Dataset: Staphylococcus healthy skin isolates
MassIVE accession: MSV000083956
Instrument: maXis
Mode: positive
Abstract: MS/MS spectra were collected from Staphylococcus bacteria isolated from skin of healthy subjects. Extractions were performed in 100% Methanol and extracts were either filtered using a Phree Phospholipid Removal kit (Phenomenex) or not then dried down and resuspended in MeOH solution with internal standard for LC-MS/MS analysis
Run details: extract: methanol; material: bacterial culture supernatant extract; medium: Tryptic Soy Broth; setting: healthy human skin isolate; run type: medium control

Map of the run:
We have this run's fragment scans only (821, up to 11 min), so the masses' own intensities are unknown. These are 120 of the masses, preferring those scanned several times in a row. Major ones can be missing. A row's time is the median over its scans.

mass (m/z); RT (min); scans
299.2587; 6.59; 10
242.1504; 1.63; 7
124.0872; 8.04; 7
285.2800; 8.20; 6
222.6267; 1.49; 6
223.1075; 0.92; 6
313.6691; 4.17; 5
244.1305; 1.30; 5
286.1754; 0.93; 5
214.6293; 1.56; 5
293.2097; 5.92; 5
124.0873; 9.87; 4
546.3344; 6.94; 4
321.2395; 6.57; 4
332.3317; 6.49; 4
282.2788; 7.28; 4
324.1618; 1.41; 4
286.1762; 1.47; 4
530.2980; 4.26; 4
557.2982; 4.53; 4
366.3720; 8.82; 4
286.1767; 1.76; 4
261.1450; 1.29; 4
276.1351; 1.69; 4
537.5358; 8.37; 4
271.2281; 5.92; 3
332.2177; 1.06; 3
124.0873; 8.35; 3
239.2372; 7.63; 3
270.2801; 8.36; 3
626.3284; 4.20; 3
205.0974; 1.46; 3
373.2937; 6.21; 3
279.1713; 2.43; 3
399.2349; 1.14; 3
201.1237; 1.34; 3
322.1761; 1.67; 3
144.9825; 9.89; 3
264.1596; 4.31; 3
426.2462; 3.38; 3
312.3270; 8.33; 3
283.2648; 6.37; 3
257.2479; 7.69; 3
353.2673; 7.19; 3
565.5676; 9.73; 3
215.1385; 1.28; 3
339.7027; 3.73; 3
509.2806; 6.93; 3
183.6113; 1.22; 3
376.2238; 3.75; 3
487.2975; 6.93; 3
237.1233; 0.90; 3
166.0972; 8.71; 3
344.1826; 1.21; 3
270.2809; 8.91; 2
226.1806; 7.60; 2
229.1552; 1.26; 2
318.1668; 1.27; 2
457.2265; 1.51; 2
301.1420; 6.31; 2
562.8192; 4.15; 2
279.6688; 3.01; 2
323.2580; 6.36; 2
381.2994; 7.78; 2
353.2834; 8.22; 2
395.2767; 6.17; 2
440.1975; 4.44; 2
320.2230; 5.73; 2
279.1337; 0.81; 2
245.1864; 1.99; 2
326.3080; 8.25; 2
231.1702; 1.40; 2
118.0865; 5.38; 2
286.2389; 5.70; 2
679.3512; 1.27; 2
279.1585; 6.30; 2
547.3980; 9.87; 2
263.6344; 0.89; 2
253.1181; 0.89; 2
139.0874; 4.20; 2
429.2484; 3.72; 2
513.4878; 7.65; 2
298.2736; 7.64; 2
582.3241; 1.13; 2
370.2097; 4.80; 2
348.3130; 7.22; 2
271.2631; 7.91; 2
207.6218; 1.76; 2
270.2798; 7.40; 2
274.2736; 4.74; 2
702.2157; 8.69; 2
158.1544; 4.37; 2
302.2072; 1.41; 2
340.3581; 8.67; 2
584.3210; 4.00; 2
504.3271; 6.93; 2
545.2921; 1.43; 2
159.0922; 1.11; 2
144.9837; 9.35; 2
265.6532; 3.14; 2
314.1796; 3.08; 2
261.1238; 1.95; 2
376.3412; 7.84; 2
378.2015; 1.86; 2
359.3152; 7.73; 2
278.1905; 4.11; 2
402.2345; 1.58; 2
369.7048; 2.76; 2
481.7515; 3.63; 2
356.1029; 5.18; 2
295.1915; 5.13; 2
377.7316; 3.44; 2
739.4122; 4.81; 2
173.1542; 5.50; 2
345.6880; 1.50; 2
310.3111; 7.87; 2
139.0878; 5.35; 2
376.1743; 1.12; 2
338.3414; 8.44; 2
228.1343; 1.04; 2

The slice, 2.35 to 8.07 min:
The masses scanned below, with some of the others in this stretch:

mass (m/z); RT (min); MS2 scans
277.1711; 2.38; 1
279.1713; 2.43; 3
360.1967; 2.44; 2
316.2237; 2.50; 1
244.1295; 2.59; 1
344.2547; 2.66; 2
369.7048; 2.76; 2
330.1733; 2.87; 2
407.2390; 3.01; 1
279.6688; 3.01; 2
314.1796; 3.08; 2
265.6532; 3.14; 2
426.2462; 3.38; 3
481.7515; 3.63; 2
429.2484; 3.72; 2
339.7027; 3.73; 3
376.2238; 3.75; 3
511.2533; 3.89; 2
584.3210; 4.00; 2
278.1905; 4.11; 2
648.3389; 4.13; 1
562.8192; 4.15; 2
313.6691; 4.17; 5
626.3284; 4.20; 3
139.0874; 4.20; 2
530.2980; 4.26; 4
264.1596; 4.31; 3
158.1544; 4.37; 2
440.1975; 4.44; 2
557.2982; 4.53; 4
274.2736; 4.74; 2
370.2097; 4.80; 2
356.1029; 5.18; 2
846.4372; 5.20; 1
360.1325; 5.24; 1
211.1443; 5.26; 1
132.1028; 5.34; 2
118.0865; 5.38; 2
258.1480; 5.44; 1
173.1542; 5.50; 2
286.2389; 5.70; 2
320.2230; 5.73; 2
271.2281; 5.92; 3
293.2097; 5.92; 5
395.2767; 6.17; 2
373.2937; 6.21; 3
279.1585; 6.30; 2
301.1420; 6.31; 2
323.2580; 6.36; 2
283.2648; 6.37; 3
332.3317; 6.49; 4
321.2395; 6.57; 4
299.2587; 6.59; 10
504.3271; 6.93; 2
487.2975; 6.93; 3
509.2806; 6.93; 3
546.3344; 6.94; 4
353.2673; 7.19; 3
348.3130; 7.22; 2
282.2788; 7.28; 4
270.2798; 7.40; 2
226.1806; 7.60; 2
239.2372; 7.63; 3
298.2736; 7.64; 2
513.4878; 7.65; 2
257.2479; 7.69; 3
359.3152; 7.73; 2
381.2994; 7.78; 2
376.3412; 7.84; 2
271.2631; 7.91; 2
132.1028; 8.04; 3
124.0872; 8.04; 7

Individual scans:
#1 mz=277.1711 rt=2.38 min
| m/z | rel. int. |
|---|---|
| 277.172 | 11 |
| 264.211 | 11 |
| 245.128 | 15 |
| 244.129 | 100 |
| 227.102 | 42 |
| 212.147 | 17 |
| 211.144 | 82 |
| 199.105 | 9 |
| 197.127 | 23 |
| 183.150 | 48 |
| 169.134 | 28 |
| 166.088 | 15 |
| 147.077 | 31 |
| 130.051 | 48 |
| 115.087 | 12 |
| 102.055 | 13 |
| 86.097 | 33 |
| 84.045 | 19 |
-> Small ions: 115.087 C5H11N2O+, 102.055 C4H8NO2+, 86.097 C5H12N+, 84.045 C4H6NO+. Possible markers: 86.097 (leucine or isoleucine immonium), 84.045 (glutamate or glutamine fragment). No confident formula. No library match.

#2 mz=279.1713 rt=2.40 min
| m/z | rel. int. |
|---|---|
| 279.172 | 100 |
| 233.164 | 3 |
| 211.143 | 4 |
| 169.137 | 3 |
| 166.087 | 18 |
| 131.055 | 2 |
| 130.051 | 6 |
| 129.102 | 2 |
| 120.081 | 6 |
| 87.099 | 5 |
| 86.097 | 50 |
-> Ion C15H23N2O3+, likely [M+H]+ of C15H22N2O3; structure open. Confidence 0.96.
Peak assignments:
  86.097 C5H12N+
  120.081 C8H10N+
  129.102 C6H13N2O+
  130.051 C5H8NO3+
  166.087 C9H12NO2+
  211.143 C11H19N2O2+ (C4H4O lost)
  233.164 C14H21N2O+ (CH2O2 lost)
  279.172 C15H23N2O3+ (precursor)
Structure candidates for C15H22N2O3 [M+H]+, most likely first:
  H-Leu-Phe-OH, CC(C)CC(N)C(=O)NC(Cc1ccccc1)C(=O)O, p=14%
  H-Ile-Phe, CCC(C)C(N)C(=O)NC(Cc1ccccc1)C(=O)O, p=6%
  not listed, p=80%

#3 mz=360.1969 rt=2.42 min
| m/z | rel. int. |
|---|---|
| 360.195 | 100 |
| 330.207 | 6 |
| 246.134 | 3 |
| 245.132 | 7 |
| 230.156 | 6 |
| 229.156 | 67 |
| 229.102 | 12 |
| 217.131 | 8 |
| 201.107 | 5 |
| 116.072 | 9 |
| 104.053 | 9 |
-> Ion C16H30N3O4S+, likely [M+H]+ of C16H29N3O4S; structure open. Confidence 0.90.
Peak assignments:
  104.053 C4H10NS+
  116.072 C5H10NO2+
  201.107 C9H17N2OS+
  217.131 C13H17N2O+
  229.156 C11H21N2O3+
  245.132 C11H21N2O2S+
  360.195 C16H30N3O4S+ (precursor)
Structure candidates for C16H29N3O4S [M+H]+, most likely first:
  Met-Pro-Ile, CCC(C)C(NC(=O)C1CCCN1C(=O)C(N)CCSC)C(=O)O, p=26%
  Met-Pro-Leu, CSCCC(N)C(=O)N1CCCC1C(=O)NC(CC(C)C)C(=O)O, p=21%
  not listed, p=53%

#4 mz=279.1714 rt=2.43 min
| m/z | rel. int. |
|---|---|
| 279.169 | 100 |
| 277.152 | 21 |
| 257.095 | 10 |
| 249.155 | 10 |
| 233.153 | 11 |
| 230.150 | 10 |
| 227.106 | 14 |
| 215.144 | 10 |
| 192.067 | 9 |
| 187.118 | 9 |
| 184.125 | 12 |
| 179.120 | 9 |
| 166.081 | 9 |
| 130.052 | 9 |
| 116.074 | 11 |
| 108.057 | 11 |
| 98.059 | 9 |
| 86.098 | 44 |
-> Tentative composition C15H23N2O3+. This scan alone may not settle the call.

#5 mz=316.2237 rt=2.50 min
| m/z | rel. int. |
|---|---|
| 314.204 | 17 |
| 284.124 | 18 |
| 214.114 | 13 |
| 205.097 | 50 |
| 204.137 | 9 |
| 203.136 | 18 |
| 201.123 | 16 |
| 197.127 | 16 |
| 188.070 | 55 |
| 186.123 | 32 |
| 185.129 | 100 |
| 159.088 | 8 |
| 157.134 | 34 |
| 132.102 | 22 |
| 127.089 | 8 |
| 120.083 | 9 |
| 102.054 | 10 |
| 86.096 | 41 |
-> Small ions: 102.054 C4H8NO2+, 86.096 C5H12N+. Possible markers: 86.096 (leucine or isoleucine immonium). No confident formula. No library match.

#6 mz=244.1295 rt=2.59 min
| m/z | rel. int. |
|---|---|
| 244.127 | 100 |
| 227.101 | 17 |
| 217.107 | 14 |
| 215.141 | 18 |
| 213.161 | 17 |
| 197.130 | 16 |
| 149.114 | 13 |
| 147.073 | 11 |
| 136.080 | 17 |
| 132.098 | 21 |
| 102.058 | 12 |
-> Tentative composition C10H18N3O4+. This scan alone may not settle the call.

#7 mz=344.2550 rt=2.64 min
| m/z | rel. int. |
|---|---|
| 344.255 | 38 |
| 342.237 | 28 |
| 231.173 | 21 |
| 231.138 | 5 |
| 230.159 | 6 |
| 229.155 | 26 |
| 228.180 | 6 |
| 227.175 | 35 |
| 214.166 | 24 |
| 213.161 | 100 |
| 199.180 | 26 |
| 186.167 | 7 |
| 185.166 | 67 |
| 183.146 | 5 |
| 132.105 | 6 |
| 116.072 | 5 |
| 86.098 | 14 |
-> Tentatively Ile-Val-Leu, CCC(C)C(N)C(=O)NC(C(=O)NC(CC(C)C)C(=O)O)C(C)C or a related isomer (C17H33N3O4, [M+H]+). Confidence 0.50. Class: Polypeptides.
Peak assignments:
  86.098 C5H12N+
  116.072 C5H10NO2+
  185.166 C10H21N2O+
  199.180 C11H23N2O+
  213.161 C11H21N2O2+
  227.175 C12H23N2O2+
  229.155 C11H21N2O3+
  344.255 C17H34N3O4+ (precursor)

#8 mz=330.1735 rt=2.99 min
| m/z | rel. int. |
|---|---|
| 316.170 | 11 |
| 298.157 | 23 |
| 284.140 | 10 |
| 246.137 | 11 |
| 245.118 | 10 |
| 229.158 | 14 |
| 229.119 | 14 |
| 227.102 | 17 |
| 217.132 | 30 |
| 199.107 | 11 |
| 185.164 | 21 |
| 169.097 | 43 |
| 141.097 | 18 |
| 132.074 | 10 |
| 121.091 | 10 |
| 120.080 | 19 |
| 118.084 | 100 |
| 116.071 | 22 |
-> Small ions: 118.084 C5H12NO2+, 116.071 C5H10NO2+. No confident formula. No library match.

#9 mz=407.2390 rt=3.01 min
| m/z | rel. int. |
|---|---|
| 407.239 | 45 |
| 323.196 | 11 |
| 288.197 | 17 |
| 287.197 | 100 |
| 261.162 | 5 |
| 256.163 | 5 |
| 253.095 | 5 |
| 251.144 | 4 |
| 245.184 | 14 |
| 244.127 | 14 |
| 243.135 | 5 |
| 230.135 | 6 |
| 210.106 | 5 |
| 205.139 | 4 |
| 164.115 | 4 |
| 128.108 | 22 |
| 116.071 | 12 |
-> Precursor loses C6H10O5 to 245.184. Small ions: 116.071 C5H10NO2+. No confident formula. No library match.

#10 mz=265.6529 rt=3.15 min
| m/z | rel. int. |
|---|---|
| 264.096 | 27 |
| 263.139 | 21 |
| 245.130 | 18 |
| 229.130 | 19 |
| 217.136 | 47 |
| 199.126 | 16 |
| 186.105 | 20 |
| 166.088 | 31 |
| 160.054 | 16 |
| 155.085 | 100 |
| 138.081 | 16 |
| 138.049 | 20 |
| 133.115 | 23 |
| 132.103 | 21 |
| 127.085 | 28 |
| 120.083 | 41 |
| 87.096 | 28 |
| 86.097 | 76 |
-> No confident formula. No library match.

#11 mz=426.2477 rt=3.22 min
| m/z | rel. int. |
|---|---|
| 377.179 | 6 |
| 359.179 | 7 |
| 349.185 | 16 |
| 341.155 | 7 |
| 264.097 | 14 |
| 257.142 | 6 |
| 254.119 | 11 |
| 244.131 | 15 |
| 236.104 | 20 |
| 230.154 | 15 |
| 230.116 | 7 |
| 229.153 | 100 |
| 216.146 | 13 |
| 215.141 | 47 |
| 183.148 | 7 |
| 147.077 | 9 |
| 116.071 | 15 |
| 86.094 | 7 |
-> Small ions: 116.071 C5H10NO2+, 86.094 C5H12N+. No confident formula. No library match.

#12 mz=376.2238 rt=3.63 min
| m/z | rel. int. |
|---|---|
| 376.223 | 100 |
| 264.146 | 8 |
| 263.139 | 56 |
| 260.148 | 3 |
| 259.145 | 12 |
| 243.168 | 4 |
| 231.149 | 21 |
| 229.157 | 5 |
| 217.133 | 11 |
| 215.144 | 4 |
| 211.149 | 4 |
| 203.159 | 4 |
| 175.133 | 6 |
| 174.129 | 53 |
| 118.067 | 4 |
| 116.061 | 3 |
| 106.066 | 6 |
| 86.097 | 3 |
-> Tentative composition C20H30N3O4+. Confidence 0.88. Class: Carboxylic acids and derivatives.
Peak assignments:
  86.097 C5H12N+
  106.066 C7H8N+
  118.067 C8H8N+
  174.129 C12H16N+
  211.149 C16H19+
  215.144 C15H19O+
  217.133 C13H17N2O+
  229.157 C16H21O+
  231.149 C14H19N2O+
  243.168 C12H23N2O3+
  259.145 C15H19N2O2+
  263.139 C14H19N2O3+
  376.223 C20H30N3O4+ (precursor)

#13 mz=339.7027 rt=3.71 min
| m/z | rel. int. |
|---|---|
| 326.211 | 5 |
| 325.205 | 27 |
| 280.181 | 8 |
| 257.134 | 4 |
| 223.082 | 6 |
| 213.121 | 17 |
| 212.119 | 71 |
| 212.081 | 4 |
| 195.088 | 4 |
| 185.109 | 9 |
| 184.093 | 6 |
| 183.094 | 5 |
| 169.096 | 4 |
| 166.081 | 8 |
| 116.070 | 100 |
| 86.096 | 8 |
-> Small ions: 116.070 C5H10NO2+, 86.096 C5H12N+. No confident formula. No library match.

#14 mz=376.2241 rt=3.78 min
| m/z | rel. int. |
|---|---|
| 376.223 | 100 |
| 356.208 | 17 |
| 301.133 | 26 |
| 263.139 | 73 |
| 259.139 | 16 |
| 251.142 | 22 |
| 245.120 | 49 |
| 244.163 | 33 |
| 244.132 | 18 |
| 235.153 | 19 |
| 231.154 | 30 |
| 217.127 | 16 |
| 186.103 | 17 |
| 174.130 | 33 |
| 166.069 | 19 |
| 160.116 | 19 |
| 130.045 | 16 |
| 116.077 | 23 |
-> Tentative composition C20H30N3O4+. This scan alone may not settle the call. Confidence 0.81.
Peak assignments:
  186.103 C11H12N3+
  244.132 C15H18NO2+
  244.163 C11H22N3O3+
  251.142 C18H19O+
  263.139 C14H19N2O3+
  376.223 C20H30N3O4+ (precursor)

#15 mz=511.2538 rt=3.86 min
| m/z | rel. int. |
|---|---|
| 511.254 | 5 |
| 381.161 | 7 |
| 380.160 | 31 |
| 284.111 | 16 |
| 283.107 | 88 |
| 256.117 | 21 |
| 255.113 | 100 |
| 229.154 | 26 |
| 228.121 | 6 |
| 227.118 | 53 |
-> Tentative composition C27H35N4O6+. Confidence 0.64.
Peak assignments:
  227.118 C14H15N2O+
  229.154 C11H21N2O3+
  255.113 C15H15N2O2+
  283.107 C16H15N2O3+
  511.254 C27H35N4O6+ (precursor)

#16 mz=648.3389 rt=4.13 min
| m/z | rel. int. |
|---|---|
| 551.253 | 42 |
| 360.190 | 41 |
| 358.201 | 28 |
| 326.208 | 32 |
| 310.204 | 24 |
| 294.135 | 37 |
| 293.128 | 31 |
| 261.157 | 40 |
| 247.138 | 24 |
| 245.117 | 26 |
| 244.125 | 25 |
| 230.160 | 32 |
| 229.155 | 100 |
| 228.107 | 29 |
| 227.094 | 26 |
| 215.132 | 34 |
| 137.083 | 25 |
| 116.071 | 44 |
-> Small ions: 116.071 C5H10NO2+. No confident formula. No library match.

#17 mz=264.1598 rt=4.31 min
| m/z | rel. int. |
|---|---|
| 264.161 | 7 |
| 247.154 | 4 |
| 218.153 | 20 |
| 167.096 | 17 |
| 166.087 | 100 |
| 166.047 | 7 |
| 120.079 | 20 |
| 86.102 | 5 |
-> Ion formula C15H22NO3+; adduct and structure open. Confidence 1.00. Class: Carboxylic acids and derivatives.
Peak assignments:
  120.079 C8H10N+
  166.087 C9H12NO2+ (C6H10O lost)
  218.153 C14H20NO+ (CH2O2 lost)
  264.161 C15H22NO3+ (precursor)

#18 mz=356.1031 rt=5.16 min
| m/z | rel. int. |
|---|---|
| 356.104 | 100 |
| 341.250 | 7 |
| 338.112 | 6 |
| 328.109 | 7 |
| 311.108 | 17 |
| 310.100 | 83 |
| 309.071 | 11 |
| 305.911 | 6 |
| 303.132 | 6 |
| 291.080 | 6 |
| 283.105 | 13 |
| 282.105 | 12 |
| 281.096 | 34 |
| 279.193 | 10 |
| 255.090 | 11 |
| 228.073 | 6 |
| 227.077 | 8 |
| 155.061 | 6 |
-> Ion C21H14N3O3+, likely [M+H]+ of C21H13N3O3; structure open. This scan alone may not settle the call. Confidence 0.73.
Peak assignments:
  155.061 C10H7N2+
  255.090 C18H11N2+
  282.105 C19H12N3+ (C2H2O3 lost)
  310.100 C20H12N3O+ (CH2O2 lost)
  328.109 C20H14N3O2+ (CO lost)
  356.104 C21H14N3O3+ (precursor)

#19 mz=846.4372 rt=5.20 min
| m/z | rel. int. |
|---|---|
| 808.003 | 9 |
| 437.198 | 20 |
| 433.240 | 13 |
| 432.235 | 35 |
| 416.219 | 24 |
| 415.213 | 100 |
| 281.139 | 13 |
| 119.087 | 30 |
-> Tentative composition C48H64NO12+. Another ion of the same compound would help confirm this. Confidence 0.71.
Peak assignments:
  119.087 C9H11+
  281.139 C15H21O5+

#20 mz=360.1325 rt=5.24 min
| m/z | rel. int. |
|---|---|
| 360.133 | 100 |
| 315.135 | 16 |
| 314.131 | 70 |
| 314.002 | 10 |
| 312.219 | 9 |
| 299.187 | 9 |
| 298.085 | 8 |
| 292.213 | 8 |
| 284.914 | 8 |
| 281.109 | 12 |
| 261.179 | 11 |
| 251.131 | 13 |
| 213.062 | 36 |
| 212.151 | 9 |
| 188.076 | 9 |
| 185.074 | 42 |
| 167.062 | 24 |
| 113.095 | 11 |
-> Ion formula C21H18N3O3+; adduct and structure open. This scan alone may not settle the call.

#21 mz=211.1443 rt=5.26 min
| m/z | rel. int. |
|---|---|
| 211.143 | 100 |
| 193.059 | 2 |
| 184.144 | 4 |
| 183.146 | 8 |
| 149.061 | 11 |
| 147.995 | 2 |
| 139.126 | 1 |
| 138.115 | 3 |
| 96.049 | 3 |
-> Tentative composition C11H19N2O2+. This scan alone may not settle the call.

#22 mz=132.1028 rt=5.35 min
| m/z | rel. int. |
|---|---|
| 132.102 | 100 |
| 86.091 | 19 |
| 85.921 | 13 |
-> Ion formula C6H14NO2+; adduct and structure open. This scan alone may not settle the call.

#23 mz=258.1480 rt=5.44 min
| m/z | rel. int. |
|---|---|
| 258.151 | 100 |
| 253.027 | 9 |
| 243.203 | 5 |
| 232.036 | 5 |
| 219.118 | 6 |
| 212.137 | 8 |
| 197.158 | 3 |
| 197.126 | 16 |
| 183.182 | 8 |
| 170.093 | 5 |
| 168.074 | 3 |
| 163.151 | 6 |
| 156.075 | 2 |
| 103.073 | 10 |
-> Tentative composition C16H20NO2+. This scan alone may not settle the call.

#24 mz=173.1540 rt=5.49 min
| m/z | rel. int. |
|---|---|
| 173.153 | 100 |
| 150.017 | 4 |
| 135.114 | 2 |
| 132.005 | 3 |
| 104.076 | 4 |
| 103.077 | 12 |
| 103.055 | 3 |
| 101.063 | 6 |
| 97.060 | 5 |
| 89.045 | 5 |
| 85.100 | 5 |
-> Ion C10H21O2+, likely [M+H]+ of C10H20O2; structure open.

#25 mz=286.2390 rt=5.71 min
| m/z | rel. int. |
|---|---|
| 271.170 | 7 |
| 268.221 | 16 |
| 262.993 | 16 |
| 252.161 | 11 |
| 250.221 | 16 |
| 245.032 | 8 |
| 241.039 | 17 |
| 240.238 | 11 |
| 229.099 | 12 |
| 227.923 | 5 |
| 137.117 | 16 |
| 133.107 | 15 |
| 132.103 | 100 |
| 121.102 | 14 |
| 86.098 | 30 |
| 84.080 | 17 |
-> Small ions: 86.098 C5H12N+, 84.080 C5H10N+. Possible markers: 86.098 (leucine or isoleucine immonium), 84.080 (lysine or pipecolate immonium). Tentative formulas, best first: C16H32NO3+, score 0.31. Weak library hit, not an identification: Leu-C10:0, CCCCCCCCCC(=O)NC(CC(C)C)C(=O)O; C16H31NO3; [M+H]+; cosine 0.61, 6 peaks.

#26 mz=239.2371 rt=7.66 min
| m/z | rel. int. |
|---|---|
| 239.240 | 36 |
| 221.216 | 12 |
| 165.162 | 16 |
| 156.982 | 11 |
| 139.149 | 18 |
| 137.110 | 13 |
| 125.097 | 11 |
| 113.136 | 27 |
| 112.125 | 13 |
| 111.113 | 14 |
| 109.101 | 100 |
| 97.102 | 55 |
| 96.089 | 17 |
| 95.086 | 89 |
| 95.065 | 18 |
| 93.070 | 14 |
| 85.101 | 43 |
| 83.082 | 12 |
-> Ion formula C16H31O+; adduct and structure open. Confidence 1.00. Class: Fatty Acyls. Possibly formed in the source.
Peak assignments:
  85.101 C6H13+
  93.070 C7H9+
  95.086 C7H11+
  97.102 C7H13+
  109.101 C8H13+
  125.097 C8H13O+
  139.149 C10H19+
  165.162 C12H21+ (C4H10O lost)

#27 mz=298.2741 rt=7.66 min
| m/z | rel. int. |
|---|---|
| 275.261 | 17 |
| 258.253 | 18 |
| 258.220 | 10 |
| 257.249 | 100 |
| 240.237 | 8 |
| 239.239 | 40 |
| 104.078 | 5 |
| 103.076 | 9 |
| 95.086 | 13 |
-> Ion formula C18H36NO2+; adduct and structure open. Confidence 0.95.
Peak assignments:
  95.086 C7H11+
  103.076 C5H11O2+
  239.239 C16H31O+ (C2H5NO lost)
  257.249 C16H33O2+ (C2H3N lost)

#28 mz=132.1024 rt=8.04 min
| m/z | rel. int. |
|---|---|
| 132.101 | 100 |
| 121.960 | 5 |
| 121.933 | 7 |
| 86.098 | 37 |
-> Ion C6H14NO2+, likely [M+H]+ of C6H13NO2; structure open. Confidence 0.92.
Peak assignments:
  86.098 C5H12N+ (CH2O2 lost)
  132.101 C6H14NO2+ (precursor)

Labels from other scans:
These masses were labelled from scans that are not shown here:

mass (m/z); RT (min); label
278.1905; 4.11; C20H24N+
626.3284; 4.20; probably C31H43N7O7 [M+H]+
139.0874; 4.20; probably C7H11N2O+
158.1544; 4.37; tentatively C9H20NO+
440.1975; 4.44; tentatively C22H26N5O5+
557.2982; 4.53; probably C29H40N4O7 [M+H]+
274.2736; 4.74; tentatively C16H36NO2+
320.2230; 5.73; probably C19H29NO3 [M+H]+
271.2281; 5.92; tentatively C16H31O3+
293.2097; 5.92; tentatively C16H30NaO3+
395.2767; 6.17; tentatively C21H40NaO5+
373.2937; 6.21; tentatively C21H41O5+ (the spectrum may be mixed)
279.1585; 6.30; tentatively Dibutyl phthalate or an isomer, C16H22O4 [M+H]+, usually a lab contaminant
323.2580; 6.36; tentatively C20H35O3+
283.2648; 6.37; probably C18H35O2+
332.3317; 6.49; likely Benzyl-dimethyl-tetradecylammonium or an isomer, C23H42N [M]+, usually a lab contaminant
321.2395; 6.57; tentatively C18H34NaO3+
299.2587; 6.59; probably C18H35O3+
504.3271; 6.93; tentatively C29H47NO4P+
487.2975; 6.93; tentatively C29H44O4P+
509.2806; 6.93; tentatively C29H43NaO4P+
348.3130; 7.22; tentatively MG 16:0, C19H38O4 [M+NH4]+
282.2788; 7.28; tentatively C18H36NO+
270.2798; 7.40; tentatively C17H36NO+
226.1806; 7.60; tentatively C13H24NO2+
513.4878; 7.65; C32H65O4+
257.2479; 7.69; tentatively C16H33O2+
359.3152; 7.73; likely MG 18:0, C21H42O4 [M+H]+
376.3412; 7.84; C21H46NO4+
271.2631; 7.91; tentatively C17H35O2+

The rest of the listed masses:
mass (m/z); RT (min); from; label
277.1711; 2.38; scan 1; not assigned
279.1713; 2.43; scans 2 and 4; probably C15H22N2O3 [M+H]+
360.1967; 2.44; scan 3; probably C16H29N3O4S [M+H]+
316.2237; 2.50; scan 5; not assigned
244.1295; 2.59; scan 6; tentatively C10H18N3O4+
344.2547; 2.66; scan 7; tentatively Ile-Val-Leu or an isomer, C17H33N3O4 [M+H]+
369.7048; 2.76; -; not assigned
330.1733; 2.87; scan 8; not assigned
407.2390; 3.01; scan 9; not assigned
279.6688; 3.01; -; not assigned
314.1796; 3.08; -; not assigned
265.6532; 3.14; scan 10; not assigned
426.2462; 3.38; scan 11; not assigned
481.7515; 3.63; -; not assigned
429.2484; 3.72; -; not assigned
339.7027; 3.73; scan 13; not assigned
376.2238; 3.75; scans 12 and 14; tentatively C20H30N3O4+
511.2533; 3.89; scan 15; tentatively C27H35N4O6+
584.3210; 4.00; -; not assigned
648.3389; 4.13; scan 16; not assigned
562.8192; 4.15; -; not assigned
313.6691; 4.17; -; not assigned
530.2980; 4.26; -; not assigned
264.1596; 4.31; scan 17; C15H22NO3+
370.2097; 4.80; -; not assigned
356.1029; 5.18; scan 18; probably C21H13N3O3 [M+H]+
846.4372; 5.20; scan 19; tentatively C48H64NO12+
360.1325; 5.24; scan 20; probably C21H18N3O3+
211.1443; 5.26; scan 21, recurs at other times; tentatively C11H19N2O2+ (perhaps background, or a peak's tail)
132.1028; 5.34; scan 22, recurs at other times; probably C6H14NO2+ (perhaps background, or a peak's tail)
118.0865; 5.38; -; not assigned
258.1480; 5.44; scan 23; tentatively C16H20NO2+
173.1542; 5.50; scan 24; probably C10H20O2 [M+H]+
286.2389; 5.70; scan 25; not assigned
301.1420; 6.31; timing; probably [M+Na]+ of the molecule that gives 279.1585 (tentatively Dibutyl phthalate or an isomer), usually a lab contaminant
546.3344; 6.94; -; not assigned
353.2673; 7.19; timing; probably [M+Na]+ of the molecule that gives 348.3130 (tentatively MG 16:0)
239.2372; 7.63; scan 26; C16H31O+
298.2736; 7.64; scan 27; C18H36NO2+
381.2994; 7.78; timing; probably [M+Na]+ of the molecule that gives 359.3152 (likely MG 18:0)
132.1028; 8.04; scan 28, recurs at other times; probably C6H13NO2 [M+H]+ (perhaps background, or a peak's tail)
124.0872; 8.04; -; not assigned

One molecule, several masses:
- At 6.30 min, 2 masses probably come from one molecule, tentatively Dibutyl phthalate or an isomer (C16H22O4), usually a lab contaminant: 279.1585 [M+H]+ and 301.1420 [M+Na]+.
- At 7.22 min, 2 masses probably come from one molecule, tentatively MG 16:0 (C19H38O4): 348.3130 [M+NH4]+ and 353.2673 [M+Na]+.
- At 7.73 min, 2 masses probably come from one molecule, likely MG 18:0 (C21H42O4): 359.3152 [M+H]+ and 381.2994 [M+Na]+.